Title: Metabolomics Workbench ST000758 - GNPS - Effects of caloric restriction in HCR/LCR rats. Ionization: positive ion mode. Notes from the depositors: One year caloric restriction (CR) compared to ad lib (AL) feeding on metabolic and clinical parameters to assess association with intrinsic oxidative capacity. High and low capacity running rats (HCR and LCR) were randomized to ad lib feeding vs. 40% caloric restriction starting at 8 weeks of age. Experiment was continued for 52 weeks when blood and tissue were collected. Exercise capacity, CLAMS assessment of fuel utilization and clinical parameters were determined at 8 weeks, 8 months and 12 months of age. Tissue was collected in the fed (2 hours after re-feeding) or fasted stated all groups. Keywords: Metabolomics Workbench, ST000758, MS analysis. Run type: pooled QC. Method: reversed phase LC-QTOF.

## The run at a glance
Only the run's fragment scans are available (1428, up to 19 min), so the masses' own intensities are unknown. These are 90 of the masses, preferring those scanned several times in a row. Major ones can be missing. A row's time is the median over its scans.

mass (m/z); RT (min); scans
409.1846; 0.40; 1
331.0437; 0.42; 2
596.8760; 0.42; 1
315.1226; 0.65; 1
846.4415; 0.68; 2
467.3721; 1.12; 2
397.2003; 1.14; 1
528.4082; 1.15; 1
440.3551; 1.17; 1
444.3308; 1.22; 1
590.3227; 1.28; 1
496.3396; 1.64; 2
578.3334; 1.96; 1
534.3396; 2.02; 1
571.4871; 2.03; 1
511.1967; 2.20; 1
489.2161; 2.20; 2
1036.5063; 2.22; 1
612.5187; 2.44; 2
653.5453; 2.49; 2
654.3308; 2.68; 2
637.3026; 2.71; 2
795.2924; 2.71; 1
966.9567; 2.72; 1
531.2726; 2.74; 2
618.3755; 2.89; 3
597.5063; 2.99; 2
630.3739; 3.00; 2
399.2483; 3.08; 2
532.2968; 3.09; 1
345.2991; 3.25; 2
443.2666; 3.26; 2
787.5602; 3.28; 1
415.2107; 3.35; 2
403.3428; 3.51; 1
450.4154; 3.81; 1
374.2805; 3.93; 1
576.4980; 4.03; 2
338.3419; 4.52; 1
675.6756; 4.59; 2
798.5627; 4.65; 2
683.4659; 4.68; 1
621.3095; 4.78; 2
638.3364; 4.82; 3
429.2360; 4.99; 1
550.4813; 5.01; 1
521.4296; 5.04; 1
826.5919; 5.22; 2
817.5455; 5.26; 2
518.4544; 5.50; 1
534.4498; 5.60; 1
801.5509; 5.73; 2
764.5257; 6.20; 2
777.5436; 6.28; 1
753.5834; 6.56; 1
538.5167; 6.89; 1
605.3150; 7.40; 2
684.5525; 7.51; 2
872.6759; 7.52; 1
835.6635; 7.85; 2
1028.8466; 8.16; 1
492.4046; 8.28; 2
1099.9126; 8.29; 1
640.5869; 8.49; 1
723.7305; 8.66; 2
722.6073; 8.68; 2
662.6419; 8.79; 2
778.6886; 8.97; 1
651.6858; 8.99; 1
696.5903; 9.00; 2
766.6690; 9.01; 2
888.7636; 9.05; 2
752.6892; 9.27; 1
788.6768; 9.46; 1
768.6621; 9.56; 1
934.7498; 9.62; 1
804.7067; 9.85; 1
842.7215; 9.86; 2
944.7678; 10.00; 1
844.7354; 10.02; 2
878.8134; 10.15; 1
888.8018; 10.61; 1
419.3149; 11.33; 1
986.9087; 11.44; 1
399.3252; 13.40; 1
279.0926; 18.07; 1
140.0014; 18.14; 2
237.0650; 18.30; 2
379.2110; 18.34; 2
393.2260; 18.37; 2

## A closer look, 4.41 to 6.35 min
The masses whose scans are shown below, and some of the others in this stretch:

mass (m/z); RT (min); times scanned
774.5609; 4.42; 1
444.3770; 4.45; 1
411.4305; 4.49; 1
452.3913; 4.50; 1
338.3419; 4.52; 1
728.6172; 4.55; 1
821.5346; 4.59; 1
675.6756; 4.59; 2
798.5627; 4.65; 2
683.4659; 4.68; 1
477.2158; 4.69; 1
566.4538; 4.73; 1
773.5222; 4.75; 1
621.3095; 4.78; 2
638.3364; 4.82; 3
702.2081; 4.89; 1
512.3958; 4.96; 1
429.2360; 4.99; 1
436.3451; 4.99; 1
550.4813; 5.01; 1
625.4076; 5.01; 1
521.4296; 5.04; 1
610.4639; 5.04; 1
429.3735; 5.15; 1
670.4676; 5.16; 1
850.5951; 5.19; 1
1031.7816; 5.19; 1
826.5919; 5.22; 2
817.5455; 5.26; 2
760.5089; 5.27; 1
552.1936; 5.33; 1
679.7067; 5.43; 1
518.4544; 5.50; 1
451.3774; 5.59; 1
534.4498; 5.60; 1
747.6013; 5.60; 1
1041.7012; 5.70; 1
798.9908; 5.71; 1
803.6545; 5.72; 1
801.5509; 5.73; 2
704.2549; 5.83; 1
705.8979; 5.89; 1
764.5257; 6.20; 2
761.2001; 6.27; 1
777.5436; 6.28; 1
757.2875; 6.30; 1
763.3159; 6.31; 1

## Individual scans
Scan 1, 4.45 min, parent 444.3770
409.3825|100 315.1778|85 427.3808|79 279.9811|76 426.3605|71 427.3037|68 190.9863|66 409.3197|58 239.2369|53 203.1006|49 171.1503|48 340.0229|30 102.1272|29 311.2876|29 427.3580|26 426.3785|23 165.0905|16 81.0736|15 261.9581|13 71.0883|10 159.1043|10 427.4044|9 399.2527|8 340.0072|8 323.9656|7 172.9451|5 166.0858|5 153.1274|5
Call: Low-mass fragments fit 171.1503 C9H19N2O+, 102.1272 C6H16N+.

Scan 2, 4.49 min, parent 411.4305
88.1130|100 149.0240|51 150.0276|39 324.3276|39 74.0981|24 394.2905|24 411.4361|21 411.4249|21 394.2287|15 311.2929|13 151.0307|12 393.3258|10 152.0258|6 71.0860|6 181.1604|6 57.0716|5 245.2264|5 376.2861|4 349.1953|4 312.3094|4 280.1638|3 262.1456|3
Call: Low-mass fragments fit 88.1130 C5H14N+, 71.0860 C5H11+.

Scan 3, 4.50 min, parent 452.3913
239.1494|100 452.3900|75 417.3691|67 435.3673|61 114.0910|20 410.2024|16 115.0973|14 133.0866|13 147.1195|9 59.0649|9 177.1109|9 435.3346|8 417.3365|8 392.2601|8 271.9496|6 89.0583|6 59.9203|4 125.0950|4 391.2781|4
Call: Neutral losses: NH3 to 435.3673. Low-mass fragments fit 133.0866 C6H13O3+, 115.0973 C4H11N4+.

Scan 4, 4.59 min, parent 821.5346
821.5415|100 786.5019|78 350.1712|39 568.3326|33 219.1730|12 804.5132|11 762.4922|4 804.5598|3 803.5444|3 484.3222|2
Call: Neutral losses: NH3 to 804.5132, H2O + NH3 to 786.5019.

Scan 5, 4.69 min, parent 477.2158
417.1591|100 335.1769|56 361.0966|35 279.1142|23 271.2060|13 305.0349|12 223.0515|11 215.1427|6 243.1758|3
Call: Ranked ion formulas (unconfirmed): C31H29N2O3+, score 0.08.

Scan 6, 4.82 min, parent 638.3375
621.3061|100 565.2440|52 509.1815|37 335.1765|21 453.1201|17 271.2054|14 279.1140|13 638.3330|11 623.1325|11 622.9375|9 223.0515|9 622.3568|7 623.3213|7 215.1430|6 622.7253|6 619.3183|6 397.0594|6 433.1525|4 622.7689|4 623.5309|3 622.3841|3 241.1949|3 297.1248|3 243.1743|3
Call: Best ion formula, uncertain: C33H54NO7P2+. This ion alone may not settle the call.

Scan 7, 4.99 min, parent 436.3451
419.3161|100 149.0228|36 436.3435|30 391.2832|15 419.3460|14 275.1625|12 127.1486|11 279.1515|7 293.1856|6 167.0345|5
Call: [M+NH4]+ of C26H42O4; probably Diisononyl phthalate, CC(C)CCCCCCOC(=O)c1ccccc1C(=O)OCCCCCCC(C)C or a near isomer. (p = 0.80). Class: Benzene and substituted derivatives.
Candidates for C26H42O4 [M+NH4]+, with the chance of each:
Diisononyl phthalate, CC(C)CCCCCCOC(=O)c1ccccc1C(=O)OCCCCCCC(C)C (40%)
Bis(3,5,5-trimethylhexyl) phthalate, CC(CCOC(=O)c1ccccc1C(=O)OCCC(C)CC(C)(C)C)CC(C)(C)C (6%)
Dinonyl phthalate, CCCCCCCCCOC(=O)c1ccccc1C(=O)OCCCCCCCCC (3%)
not listed (51%)
Peak formulas, by exact mass:
436.3435 = C26H46NO4+ precursor
419.3161 = C26H43O4+
391.2832 = C24H39O4+
167.0345 = C8H7O4+
149.0228 = C8H5O3+
127.1486 = C9H19+

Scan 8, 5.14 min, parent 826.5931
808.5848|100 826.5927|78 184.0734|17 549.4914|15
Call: Ion C46H85NO9P+, likely [M+H]+ of C46H84NO9P; structure open. (p = 0.75).
Peak formulas, by exact mass:
826.5927 = C46H85NO9P+ precursor
808.5848 = C46H83NO8P+
184.0734 = C5H15NO4P+

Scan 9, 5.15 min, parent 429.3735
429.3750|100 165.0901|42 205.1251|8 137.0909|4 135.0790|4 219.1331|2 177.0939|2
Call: Best ion formula, uncertain: C29H49O2+. A better scan would help confirm this. (p = 0.69).
Peak formulas, by exact mass:
429.3750 = C29H49O2+ precursor
165.0901 = C10H13O2+

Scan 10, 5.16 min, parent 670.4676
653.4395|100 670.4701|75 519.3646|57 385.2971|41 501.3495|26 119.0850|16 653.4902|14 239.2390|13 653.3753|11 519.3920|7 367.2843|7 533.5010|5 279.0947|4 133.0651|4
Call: Low-mass fragments fit 119.0850 C9H11+.

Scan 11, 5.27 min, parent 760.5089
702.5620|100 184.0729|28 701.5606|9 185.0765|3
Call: Best ion formula, uncertain: C40H75NO10P+. Some main peaks are unassigned, so the spectrum may be mixed.

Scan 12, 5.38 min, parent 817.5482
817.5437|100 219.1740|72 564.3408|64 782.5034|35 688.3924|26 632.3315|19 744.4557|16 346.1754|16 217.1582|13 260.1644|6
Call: Ion C48H73N4O7+, likely [M+NH4]+ of C48H69N3O7; structure open. (p = 0.74). Class: Benzene and substituted derivatives.
Candidates for C48H69N3O7 [M+NH4]+, with the chance of each:
CC(C)(C)c1cc(Cn2c(=O)n(Cc3cc(C(C)(C)C)c(O)c(C(C)(C)C)c3)c(=O)n(C(O)c3cc(C(C)(C)C)c(O)c(C(C)(C)C)c3)c2=O)cc(C(C)(C)C)c1O (in silico) (12%)
CC(C)(C)c1cc(Cn2c(=O)n(Cc3cc(C(C)(C)C)c(O)c(C(C)(C)C)c3)c(=O)n(Cc3cc(C(C)(C)C)c(O)c(C(C)(C)CO)c3)c2=O)cc(C(C)(C)C)c1O (in silico) (4%)
not listed (84%)
Peak formulas, by exact mass:
817.5437 = C48H73N4O7+ precursor
744.4557 = C44H62N3O7+
688.3924 = C40H54N3O7+
632.3315 = C36H46N3O7+
564.3408 = C33H46N3O5+
346.1754 = C18H24N3O4+
260.1644 = C16H22NO2+
219.1740 = C15H23O+
217.1582 = C15H21O+

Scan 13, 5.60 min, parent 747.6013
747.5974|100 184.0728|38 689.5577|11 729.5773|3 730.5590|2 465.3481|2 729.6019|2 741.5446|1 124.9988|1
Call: Ranked ion formulas (unconfirmed): C41H84N2O7P+, score 0.33.

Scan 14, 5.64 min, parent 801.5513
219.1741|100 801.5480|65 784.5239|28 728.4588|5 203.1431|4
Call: [M+NH4]+ of C48H69N3O6; best candidate, uncertain: Irganox 3114, CC(C)(C)c1cc(Cn2c(=O)n(Cc3cc(C(C)(C)C)c(O)c(C(C)(C)C)c3)c(=O)n(Cc3cc(C(C)(C)C)c(O)c(C(C)(C)C)c3)c2=O)cc(C(C)(C)C)c1O. (p = 0.66). Class: Benzene and substituted derivatives.
Candidates for C48H69N3O6 [M+NH4]+, with the chance of each:
Irganox 3114, CC(C)(C)c1cc(Cn2c(=O)n(Cc3cc(C(C)(C)C)c(O)c(C(C)(C)C)c3)c(=O)n(Cc3cc(C(C)(C)C)c(O)c(C(C)(C)C)c3)c2=O)cc(C(C)(C)C)c1O (66%)
not listed (34%)
Peak formulas, by exact mass:
801.5480 = C48H73N4O6+ precursor
784.5239 = C48H70N3O6+
219.1741 = C15H23O+
203.1431 = C14H19O+

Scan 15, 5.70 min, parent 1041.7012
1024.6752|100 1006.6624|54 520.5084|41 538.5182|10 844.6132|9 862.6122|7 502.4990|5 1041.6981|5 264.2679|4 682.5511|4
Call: Ion C52H101N2O18+, likely [M+NH4]+ of C52H97NO18; structure open. (p = 0.98). Class: Sphingolipids.
Peak formulas, by exact mass:
1041.6981 = C52H101N2O18+ precursor
1024.6752 = C52H98NO18+
1006.6624 = C52H96NO17+
862.6122 = C42H88NO16+
844.6132 = C46H86NO12+
502.4990 = C34H64NO+
264.2679 = C18H34N+

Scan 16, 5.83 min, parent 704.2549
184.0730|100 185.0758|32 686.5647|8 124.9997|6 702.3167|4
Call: Ranked ion formulas (unconfirmed): C38H39N3NaO9+, score 0.27.

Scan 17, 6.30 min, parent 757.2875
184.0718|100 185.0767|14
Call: Ranked ion formulas (unconfirmed): C29H50N4O17P+, score 0.16.

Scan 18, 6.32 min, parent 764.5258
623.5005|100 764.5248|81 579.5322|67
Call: Ion formula C43H75NO8P+; adduct and structure open.

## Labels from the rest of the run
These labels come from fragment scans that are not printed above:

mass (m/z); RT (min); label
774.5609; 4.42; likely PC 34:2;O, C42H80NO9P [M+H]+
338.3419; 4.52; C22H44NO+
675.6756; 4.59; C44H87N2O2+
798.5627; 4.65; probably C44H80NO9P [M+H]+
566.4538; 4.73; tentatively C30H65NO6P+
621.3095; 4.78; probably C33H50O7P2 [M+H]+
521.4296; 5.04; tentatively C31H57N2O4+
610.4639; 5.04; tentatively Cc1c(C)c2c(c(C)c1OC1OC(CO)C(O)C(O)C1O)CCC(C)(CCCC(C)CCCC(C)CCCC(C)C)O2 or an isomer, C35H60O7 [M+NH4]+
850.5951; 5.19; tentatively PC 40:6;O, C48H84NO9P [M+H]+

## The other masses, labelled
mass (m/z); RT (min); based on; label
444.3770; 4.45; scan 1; unassigned
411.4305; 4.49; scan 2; unassigned
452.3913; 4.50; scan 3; unassigned
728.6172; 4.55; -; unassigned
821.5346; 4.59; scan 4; unassigned
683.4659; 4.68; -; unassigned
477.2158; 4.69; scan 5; unassigned
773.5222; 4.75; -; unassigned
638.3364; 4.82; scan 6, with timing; probably [M+NH4]+ of the molecule that gives 621.3095 (C33H50O7P2)
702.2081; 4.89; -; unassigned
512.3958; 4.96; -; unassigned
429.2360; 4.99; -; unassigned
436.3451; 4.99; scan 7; likely Diisononyl phthalate or an isomer, C26H42O4 [M+NH4]+, usually a lab contaminant
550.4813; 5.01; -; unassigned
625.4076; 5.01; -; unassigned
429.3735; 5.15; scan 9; tentatively C29H49O2+
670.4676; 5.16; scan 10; unassigned
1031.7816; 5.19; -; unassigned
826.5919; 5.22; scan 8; probably C46H84NO9P [M+H]+
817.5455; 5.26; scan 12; probably C48H69N3O7 [M+NH4]+
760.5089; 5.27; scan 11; tentatively C40H75NO10P+ (the spectrum may be mixed)
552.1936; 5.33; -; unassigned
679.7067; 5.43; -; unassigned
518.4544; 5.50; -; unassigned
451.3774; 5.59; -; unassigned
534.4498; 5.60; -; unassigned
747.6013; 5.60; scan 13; unassigned
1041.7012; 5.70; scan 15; probably C52H97NO18 [M+NH4]+
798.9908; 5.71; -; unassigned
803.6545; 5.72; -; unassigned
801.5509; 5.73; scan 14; tentatively Irganox 3114, C48H69N3O6 [M+NH4]+, usually a lab contaminant
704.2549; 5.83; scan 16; unassigned
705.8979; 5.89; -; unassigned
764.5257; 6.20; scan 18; probably C43H75NO8P+
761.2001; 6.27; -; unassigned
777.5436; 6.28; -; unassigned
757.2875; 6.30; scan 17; unassigned
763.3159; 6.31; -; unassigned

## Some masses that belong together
- At 4.78 min, 2 masses probably come from one molecule, C33H50O7P2: 621.3095 [M+H]+ and 638.3364 [M+NH4]+.